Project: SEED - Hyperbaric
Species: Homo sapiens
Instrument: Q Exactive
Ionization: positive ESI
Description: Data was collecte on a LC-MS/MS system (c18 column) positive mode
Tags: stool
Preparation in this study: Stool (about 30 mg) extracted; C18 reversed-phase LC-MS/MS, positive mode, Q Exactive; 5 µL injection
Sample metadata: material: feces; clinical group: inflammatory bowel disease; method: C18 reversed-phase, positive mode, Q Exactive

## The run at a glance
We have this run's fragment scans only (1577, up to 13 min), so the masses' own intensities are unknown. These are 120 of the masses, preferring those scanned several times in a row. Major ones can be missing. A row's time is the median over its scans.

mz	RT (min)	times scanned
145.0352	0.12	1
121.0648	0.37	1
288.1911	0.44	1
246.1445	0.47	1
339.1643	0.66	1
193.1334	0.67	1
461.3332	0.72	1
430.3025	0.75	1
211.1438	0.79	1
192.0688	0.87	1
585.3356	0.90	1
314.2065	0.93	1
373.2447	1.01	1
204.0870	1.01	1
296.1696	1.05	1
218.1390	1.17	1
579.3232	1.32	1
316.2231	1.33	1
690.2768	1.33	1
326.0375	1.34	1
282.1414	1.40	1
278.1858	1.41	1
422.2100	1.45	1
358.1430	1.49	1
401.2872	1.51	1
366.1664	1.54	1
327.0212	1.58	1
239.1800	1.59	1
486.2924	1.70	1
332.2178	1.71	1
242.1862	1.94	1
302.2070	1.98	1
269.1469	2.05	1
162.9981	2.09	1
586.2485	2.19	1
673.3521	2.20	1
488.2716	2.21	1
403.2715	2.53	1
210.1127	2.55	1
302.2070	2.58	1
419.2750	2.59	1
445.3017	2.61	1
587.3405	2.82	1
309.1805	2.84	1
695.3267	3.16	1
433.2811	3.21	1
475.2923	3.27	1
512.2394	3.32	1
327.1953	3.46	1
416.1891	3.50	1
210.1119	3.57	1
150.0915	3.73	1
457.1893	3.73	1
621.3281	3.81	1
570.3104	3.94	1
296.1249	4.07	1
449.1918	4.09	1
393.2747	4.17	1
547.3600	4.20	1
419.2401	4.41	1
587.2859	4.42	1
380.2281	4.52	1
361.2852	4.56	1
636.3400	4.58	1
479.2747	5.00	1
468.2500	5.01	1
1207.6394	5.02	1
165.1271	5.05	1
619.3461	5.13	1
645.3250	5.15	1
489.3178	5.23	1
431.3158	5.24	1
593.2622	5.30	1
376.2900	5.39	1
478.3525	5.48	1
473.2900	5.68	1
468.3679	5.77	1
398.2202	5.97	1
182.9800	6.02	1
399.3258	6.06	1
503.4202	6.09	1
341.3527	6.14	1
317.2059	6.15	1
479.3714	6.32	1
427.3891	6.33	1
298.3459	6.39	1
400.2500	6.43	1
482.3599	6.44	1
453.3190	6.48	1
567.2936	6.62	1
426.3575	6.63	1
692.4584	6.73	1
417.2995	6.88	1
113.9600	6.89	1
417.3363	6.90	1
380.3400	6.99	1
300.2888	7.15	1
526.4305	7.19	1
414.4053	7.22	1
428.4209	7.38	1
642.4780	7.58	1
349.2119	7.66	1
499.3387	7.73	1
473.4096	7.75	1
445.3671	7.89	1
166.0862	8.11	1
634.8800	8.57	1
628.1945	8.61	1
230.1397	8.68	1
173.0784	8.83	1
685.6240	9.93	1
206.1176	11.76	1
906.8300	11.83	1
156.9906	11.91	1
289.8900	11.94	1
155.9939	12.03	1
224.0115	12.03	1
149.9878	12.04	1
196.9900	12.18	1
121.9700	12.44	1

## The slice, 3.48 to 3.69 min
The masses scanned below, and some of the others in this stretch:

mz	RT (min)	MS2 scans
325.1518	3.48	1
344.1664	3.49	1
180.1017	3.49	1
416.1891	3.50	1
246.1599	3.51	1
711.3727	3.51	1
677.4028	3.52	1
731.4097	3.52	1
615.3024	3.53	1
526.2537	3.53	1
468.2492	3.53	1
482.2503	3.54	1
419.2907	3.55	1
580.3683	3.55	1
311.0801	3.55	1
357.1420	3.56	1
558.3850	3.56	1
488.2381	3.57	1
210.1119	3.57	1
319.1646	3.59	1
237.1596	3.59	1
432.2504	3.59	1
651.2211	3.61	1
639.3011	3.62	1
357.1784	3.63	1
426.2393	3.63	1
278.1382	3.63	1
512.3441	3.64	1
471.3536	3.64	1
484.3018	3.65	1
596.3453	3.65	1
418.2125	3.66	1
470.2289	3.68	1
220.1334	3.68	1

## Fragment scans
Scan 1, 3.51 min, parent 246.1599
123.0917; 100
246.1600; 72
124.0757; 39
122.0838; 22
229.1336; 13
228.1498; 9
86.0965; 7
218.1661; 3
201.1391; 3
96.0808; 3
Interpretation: C14H20N3O+; most likely C14H19N3O as [M+H]+. No structure assigned.
Fragment ions: m/z 86.0965 C5H12N+; m/z 122.0838 C7H10N2+•; m/z 123.0917 C7H11N2+; m/z 124.0757 C7H10NO+; m/z 228.1498 C14H18N3+ loss of H2O; m/z 229.1336 C14H17N2O+ loss of NH3; m/z 246.1600 C14H20N3O+ precursor

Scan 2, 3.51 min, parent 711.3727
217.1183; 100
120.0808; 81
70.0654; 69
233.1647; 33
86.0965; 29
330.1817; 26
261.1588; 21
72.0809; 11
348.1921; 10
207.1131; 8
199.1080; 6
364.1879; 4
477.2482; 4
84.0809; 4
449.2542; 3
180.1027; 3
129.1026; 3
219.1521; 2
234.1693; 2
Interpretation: C36H51N6O9+; most likely C36H50N6O9 as [M+H]+. No structure assigned.
Fragment ions: m/z 70.0654 C4H8N+; m/z 72.0809 C4H10N+; m/z 86.0965 C5H12N+; m/z 120.0808 C8H10N+; m/z 199.1080 C9H15N2O3+; m/z 207.1131 C11H15N2O2+; m/z 217.1183 C9H17N2O4+; m/z 233.1647 C14H21N2O+; m/z 330.1817 C18H24N3O3+; m/z 348.1921 C18H26N3O4+

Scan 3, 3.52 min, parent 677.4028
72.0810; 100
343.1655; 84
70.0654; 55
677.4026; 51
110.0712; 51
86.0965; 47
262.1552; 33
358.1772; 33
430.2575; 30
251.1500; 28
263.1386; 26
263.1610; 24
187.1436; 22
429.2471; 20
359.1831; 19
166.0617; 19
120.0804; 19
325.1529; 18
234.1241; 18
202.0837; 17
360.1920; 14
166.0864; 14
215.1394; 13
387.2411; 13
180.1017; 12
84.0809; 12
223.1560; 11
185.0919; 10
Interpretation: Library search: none. No confident formula. Low-mass fragments fit 120.0804 C8H10N+, 110.0712 C5H8N3+, 86.0965 C5H12N+, 84.0809 C5H10N+, 72.0810 C4H10N+, 70.0654 C4H8N+.

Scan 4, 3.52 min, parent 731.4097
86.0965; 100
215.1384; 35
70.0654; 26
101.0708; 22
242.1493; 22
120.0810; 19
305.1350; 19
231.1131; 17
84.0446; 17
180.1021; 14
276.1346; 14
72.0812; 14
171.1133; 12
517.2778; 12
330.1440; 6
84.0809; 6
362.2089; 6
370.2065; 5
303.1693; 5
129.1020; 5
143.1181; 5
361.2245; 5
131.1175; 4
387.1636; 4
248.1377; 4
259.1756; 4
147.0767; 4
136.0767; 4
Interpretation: C35H55N8O9+; most likely C35H54N8O9 as [M+H]+. No structure assigned. Class: Polypeptides.
Fragment ions: m/z 70.0654 C4H8N+; m/z 72.0812 C4H10N+; m/z 84.0446 C4H6NO+; m/z 84.0809 C5H10N+; m/z 86.0965 C5H12N+; m/z 101.0708 C4H9N2O+; m/z 120.0810 C8H10N+; m/z 129.1020 C6H13N2O+; m/z 131.1175 C6H15N2O+; m/z 143.1181 C7H15N2O+; m/z 171.1133 C8H15N2O2+; m/z 180.1021 C10H14NO2+; m/z 215.1384 C10H19N2O3+; m/z 231.1131 C13H15N2O2+; m/z 242.1493 C11H20N3O3+; m/z 276.1346 C14H18N3O3+; m/z 330.1440 C17H20N3O4+; m/z 361.2245 C19H29N4O3+; m/z 370.2065 C15H32NO9+

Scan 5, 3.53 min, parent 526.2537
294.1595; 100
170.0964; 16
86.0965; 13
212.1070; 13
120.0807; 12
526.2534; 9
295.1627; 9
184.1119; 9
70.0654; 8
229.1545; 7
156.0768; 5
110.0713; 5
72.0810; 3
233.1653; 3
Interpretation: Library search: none. Formula candidates: C28H36N3O7+, score 0.19. Low-mass fragments fit 170.0964 C12H12N+, 156.0768 C6H10N3O2+, 120.0807 C8H10N+, 86.0965 C5H12N+, 70.0654 C4H8N+.

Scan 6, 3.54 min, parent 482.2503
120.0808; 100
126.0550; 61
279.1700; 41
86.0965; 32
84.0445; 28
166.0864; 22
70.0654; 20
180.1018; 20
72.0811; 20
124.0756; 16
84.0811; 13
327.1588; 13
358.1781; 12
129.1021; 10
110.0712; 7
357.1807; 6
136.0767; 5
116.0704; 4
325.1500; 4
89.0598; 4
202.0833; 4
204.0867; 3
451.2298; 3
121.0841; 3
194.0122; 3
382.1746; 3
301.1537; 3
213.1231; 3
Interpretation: C23H36N3O8+; most likely C23H35N3O8 as [M+H]+. No structure assigned. Class: Carboxylic acids and derivatives.
Fragment ions: m/z 70.0654 C4H8N+; m/z 72.0811 C4H10N+; m/z 84.0445 C4H6NO+; m/z 84.0811 C5H10N+; m/z 86.0965 C5H12N+; m/z 110.0712 C5H8N3+; m/z 120.0808 C8H10N+; m/z 124.0756 C7H10NO+; m/z 126.0550 C6H8NO2+; m/z 129.1021 C6H13N2O+; m/z 136.0767 C8H10NO+; m/z 166.0864 C9H12NO2+; m/z 180.1018 C10H14NO2+; m/z 279.1700 C15H23N2O3+; m/z 327.1588 C20H23O4+; m/z 357.1807 C20H25N2O4+; m/z 358.1781 C21H26O5+•

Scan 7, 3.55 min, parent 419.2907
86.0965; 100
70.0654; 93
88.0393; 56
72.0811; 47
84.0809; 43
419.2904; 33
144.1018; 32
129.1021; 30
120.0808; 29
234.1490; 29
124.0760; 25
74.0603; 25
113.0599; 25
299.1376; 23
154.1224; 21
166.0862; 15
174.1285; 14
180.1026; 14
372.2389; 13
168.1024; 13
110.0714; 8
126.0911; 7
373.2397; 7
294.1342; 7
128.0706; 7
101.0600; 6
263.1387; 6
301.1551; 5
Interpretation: Best ion formula, uncertain: C24H39N2O4+.
Fragment ions: m/z 70.0654 C4H8N+; m/z 72.0811 C4H10N+; m/z 74.0603 C3H8NO+; m/z 84.0809 C5H10N+; m/z 86.0965 C5H12N+; m/z 88.0393 C3H6NO2+; m/z 101.0600 C5H9O2+; m/z 113.0599 C6H9O2+; m/z 120.0808 C8H10N+; m/z 124.0760 C7H10NO+; m/z 126.0911 C7H12NO+; m/z 128.0706 C6H10NO2+; m/z 129.1021 C6H13N2O+; m/z 144.1018 C7H14NO2+; m/z 154.1224 C9H16NO+; m/z 166.0862 C9H12NO2+; m/z 168.1024 C9H14NO2+; m/z 174.1285 C12H16N+; m/z 180.1026 C10H14NO2+; m/z 234.1490 C14H20NO2+; m/z 263.1387 C14H19N2O3+; m/z 419.2904 C24H39N2O4+ precursor

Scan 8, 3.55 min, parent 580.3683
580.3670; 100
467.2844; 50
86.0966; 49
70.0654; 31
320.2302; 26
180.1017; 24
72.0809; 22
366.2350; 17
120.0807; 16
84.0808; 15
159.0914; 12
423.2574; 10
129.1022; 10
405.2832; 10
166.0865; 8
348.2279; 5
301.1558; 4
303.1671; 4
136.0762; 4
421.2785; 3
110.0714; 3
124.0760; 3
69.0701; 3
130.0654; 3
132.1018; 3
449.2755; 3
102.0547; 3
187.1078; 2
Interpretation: Best ion formula, uncertain: C27H51N5NaO7+.
Fragment ions: m/z 69.0701 C5H9+; m/z 70.0654 C4H8N+; m/z 72.0809 C4H10N+; m/z 84.0808 C5H10N+; m/z 86.0966 C5H12N+; m/z 102.0547 C4H8NO2+; m/z 110.0714 C5H8N3+; m/z 120.0807 C8H10N+; m/z 124.0760 C7H10NO+; m/z 129.1022 C6H13N2O+; m/z 130.0654 C9H8N+; m/z 132.1018 C6H14NO2+; m/z 136.0762 C8H10NO+; m/z 159.0914 C10H11N2+; m/z 166.0865 C9H12NO2+; m/z 180.1017 C10H14NO2+; m/z 187.1078 C8H15N2O3+; m/z 348.2279 C19H30N3O3+; m/z 421.2785 C20H38N4NaO4+; m/z 423.2574 C19H36N4NaO5+; m/z 580.3670 C27H51N5NaO7+ precursor

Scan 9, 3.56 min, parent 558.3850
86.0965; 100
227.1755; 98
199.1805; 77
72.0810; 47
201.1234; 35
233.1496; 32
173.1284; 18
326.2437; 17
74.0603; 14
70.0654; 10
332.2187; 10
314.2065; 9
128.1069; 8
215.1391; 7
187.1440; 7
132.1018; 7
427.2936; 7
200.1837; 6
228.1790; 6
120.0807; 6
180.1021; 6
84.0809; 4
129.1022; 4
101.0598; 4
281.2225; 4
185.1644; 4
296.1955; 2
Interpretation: Tentatively CCC(C)C(NC(=O)C(N)CC(C)C)C(=O)NC(CO)C(=O)NC(CC(C)C)C(=O)NC(CC(C)C)C(=O)O or a related isomer (C27H51N5O7, [M+H]+).
Fragment ions: m/z 70.0654 C4H8N+; m/z 72.0810 C4H10N+; m/z 74.0603 C3H8NO+; m/z 84.0809 C5H10N+; m/z 86.0965 C5H12N+; m/z 120.0807 C8H10N+; m/z 128.1069 C7H14NO+; m/z 129.1022 C6H13N2O+; m/z 132.1018 C6H14NO2+; m/z 173.1284 C8H17N2O2+; m/z 180.1021 C10H14NO2+; m/z 187.1440 C9H19N2O2+; m/z 199.1805 C11H23N2O+; m/z 201.1234 C9H17N2O3+; m/z 215.1391 C10H19N2O3+; m/z 227.1755 C12H23N2O2+; m/z 233.1496 C10H21N2O4+; m/z 314.2065 C15H28N3O4+; m/z 326.2437 C17H32N3O3+; m/z 332.2187 C15H30N3O5+

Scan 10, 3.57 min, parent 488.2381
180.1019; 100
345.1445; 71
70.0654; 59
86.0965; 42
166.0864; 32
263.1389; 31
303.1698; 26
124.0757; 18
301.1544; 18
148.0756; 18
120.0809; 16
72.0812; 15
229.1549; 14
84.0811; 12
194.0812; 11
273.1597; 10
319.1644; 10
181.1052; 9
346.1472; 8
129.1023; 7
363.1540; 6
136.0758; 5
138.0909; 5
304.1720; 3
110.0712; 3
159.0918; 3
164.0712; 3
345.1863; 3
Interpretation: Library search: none. Formula candidates: C25H34N3O7+, score 0.26. Low-mass fragments fit 136.0758 C8H10NO+, 129.1023 C6H13N2O+, 124.0757 C7H10NO+, 120.0809 C8H10N+, 86.0965 C5H12N+, 84.0811 C5H10N+, 72.0812 C4H10N+, 70.0654 C4H8N+.

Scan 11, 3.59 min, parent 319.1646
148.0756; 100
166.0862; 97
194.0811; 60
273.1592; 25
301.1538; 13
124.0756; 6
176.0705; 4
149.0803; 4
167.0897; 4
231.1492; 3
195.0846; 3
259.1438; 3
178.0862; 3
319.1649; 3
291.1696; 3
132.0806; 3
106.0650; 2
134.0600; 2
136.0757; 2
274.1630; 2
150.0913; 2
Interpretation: Composition C17H23N2O4+; not identified further.
Fragment ions: m/z 124.0756 C7H10NO+; m/z 148.0756 C9H10NO+; m/z 166.0862 C9H12NO2+; m/z 176.0705 C10H10NO2+; m/z 194.0811 C10H12NO3+; m/z 273.1592 C16H21N2O2+ loss of CH2O2; m/z 301.1538 C17H21N2O3+ loss of H2O; m/z 319.1649 C17H23N2O4+ precursor

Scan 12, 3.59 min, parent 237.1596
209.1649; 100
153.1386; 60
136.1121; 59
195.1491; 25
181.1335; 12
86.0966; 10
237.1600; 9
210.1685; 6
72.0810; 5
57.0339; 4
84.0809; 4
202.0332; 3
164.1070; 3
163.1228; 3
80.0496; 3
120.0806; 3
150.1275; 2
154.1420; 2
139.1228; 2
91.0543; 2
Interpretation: C13H21N2O2+; most likely C13H20N2O2 as [M+H]+. No structure assigned.
Fragment ions: m/z 57.0339 C3H5O+; m/z 72.0810 C4H10N+; m/z 84.0809 C5H10N+; m/z 86.0966 C5H12N+; m/z 136.1121 C9H14N+; m/z 153.1386 C9H17N2+ loss of C4H4O2; m/z 181.1335 C10H17N2O+ loss of C3H4O; m/z 195.1491 C11H19N2O+ loss of C2H2O; m/z 209.1649 C12H21N2O+ loss of CO; m/z 237.1600 C13H21N2O2+ precursor

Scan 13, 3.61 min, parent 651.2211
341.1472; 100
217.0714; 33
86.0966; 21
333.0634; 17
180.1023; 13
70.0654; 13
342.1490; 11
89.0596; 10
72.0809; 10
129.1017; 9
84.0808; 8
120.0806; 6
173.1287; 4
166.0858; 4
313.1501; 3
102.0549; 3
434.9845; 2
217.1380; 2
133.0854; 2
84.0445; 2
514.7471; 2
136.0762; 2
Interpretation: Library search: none. No confident formula. Low-mass fragments fit 120.0806 C8H10N+, 89.0596 C4H9O2+, 86.0966 C5H12N+, 84.0808 C5H10N+, 72.0809 C4H10N+, 70.0654 C4H8N+.

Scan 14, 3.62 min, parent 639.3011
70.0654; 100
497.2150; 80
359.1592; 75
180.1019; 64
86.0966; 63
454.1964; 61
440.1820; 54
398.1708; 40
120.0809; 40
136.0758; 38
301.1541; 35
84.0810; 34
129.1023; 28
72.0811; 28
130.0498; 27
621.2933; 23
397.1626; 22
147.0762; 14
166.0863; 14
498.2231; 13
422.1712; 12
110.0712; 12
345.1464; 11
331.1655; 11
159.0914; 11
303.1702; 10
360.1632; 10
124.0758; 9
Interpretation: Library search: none. Formula candidates: C33H43N4O9+, score 0.13. Low-mass fragments fit 159.0914 C10H11N2+, 147.0762 C5H11N2O3+, 136.0758 C8H10NO+, 130.0498 C5H8NO3+, 129.1023 C6H13N2O+, 124.0758 C7H10NO+, 120.0809 C8H10N+, 110.0712 C5H8N3+, 86.0966 C5H12N+, 84.0810 C5H10N+, 72.0811 C4H10N+, 70.0654 C4H8N+.

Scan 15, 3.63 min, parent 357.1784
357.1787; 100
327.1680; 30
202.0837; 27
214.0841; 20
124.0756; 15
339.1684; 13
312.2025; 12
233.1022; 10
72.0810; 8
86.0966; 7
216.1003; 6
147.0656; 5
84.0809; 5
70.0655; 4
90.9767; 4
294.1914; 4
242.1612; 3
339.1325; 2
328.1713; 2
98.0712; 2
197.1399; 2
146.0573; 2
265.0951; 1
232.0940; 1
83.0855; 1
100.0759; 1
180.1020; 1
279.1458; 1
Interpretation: Best ion formula, uncertain: C18H26N2NaO4+.
Fragment ions: m/z 70.0655 C4H8N+; m/z 72.0810 C4H10N+; m/z 83.0855 C6H11+; m/z 84.0809 C5H10N+; m/z 86.0966 C5H12N+; m/z 100.0759 C5H10NO+; m/z 124.0756 C7H10NO+; m/z 146.0573 C7H9NNaO+; m/z 147.0656 C6H11O4+; m/z 180.1020 C10H14NO2+; m/z 202.0837 C10H13NNaO2+; m/z 214.0841 C11H13NNaO2+; m/z 216.1003 C11H15NNaO2+; m/z 232.0940 C11H15NNaO3+; m/z 233.1022 C11H16NNaO3+•; m/z 279.1458 C16H20N2NaO+ loss of C2H6O3; m/z 327.1680 C17H24N2NaO3+ loss of CH2O; m/z 339.1684 C18H24N2NaO3+ loss of H2O; m/z 357.1787 C18H26N2NaO4+ precursor

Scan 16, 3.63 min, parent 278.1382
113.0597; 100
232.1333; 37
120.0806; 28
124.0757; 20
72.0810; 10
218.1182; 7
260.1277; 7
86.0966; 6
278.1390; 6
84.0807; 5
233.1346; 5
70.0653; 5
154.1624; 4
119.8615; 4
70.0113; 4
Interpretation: C15H20NO4+; most likely C15H19NO4 as [M+H]+. No structure assigned. Class: Carboxylic acids and derivatives.
Chance of each structure for C15H19NO4 [M+H]+: 2-(5-oxohexanoylamino)-3-phenylpropanoic acid, CC(=O)CCCC(=O)NC(Cc1ccccc1)C(=O)O (20%); CCC(=O)CCC(=O)NC(Cc1ccccc1)C(=O)O (in silico) (6%); other (74%)
Fragment ions: m/z 70.0653 C4H8N+; m/z 72.0810 C4H10N+; m/z 84.0807 C5H10N+; m/z 86.0966 C5H12N+; m/z 113.0597 C6H9O2+; m/z 120.0806 C8H10N+; m/z 124.0757 C7H10NO+; m/z 218.1182 C13H16NO2+ loss of C2H4O2; m/z 232.1333 C14H18NO2+ loss of CH2O2; m/z 260.1277 C15H18NO3+ loss of H2O; m/z 278.1390 C15H20NO4+ precursor

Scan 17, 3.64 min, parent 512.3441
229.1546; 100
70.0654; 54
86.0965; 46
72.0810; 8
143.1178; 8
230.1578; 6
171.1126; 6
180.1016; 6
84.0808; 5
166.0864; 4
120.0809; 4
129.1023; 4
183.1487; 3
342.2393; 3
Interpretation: C25H46N5O6+; most likely C25H45N5O6 as [M+H]+. No structure assigned.
Fragment ions: m/z 70.0654 C4H8N+; m/z 72.0810 C4H10N+; m/z 84.0808 C5H10N+; m/z 86.0965 C5H12N+; m/z 143.1178 C7H15N2O+; m/z 171.1126 C8H15N2O2+; m/z 180.1016 C10H14NO2+; m/z 229.1546 C11H21N2O3+

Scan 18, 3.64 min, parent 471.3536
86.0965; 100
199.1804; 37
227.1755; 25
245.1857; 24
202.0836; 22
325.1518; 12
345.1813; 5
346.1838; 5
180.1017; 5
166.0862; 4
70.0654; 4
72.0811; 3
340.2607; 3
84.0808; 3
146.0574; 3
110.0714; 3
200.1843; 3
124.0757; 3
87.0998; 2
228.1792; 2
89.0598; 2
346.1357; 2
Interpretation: C24H47N4O5+; most likely C24H46N4O5 as [M+H]+. No structure assigned.
Fragment ions: m/z 86.0965 C5H12N+; m/z 166.0862 C9H12NO2+; m/z 180.1017 C10H14NO2+; m/z 199.1804 C11H23N2O+; m/z 227.1755 C12H23N2O2+; m/z 245.1857 C12H25N2O3+

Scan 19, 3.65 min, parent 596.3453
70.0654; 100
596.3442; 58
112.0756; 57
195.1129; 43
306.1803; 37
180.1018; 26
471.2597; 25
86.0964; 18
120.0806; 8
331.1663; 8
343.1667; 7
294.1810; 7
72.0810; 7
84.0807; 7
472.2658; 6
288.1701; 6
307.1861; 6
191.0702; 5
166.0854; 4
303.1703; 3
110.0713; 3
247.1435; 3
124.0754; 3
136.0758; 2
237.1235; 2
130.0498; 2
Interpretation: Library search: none. No confident formula. Low-mass fragments fit 120.0806 C8H10N+, 112.0756 C6H10NO+, 86.0964 C5H12N+, 84.0807 C5H10N+, 72.0810 C4H10N+, 70.0654 C4H8N+.

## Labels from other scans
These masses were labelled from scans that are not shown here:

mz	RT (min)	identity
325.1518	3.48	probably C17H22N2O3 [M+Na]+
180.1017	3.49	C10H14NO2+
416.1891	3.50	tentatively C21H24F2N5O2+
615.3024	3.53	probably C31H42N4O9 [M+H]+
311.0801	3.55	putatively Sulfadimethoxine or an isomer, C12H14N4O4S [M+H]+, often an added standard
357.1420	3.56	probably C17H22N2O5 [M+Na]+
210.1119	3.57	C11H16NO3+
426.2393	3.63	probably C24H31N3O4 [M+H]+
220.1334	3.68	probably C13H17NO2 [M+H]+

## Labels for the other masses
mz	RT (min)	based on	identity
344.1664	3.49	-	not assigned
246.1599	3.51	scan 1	probably C14H19N3O [M+H]+
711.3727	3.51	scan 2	probably C36H50N6O9 [M+H]+
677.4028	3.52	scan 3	not assigned
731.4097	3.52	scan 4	probably C35H54N8O9 [M+H]+
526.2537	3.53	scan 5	not assigned
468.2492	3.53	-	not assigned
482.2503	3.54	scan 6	probably C23H35N3O8 [M+H]+
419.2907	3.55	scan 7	tentatively C24H39N2O4+
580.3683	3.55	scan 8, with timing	probably [M+Na]+ of the molecule that gives 558.3850 (C27H51N5O7)
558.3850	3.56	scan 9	tentatively CCC(C)C(NC(=O)C(N)CC(C)C)C(=O)NC(CO)C(=O)NC(CC(C)C)C(=O)NC(CC(C)C)C(=O)O or an isomer, C27H51N5O7 [M+H]+
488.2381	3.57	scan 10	not assigned
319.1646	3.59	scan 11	C17H23N2O4+
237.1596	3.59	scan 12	probably C13H20N2O2 [M+H]+
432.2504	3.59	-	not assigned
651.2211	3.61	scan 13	not assigned
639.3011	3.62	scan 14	not assigned
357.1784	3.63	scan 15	tentatively C18H26N2NaO4+
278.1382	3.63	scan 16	probably C15H19NO4 [M+H]+
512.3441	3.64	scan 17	probably C25H45N5O6 [M+H]+
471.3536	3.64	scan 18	probably C24H46N4O5 [M+H]+
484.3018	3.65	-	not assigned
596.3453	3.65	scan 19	not assigned
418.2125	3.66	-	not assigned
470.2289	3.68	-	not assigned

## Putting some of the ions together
- At 3.56 min, 2 masses probably come from one molecule, tentatively CCC(C)C(NC(=O)C(N)CC(C)C)C(=O)NC(CO)C(=O)NC(CC(C)C)C(=O)NC(CC(C)C)C(=O)O or an isomer (C27H51N5O7): 558.3850 [M+H]+ and 580.3683 [M+Na]+.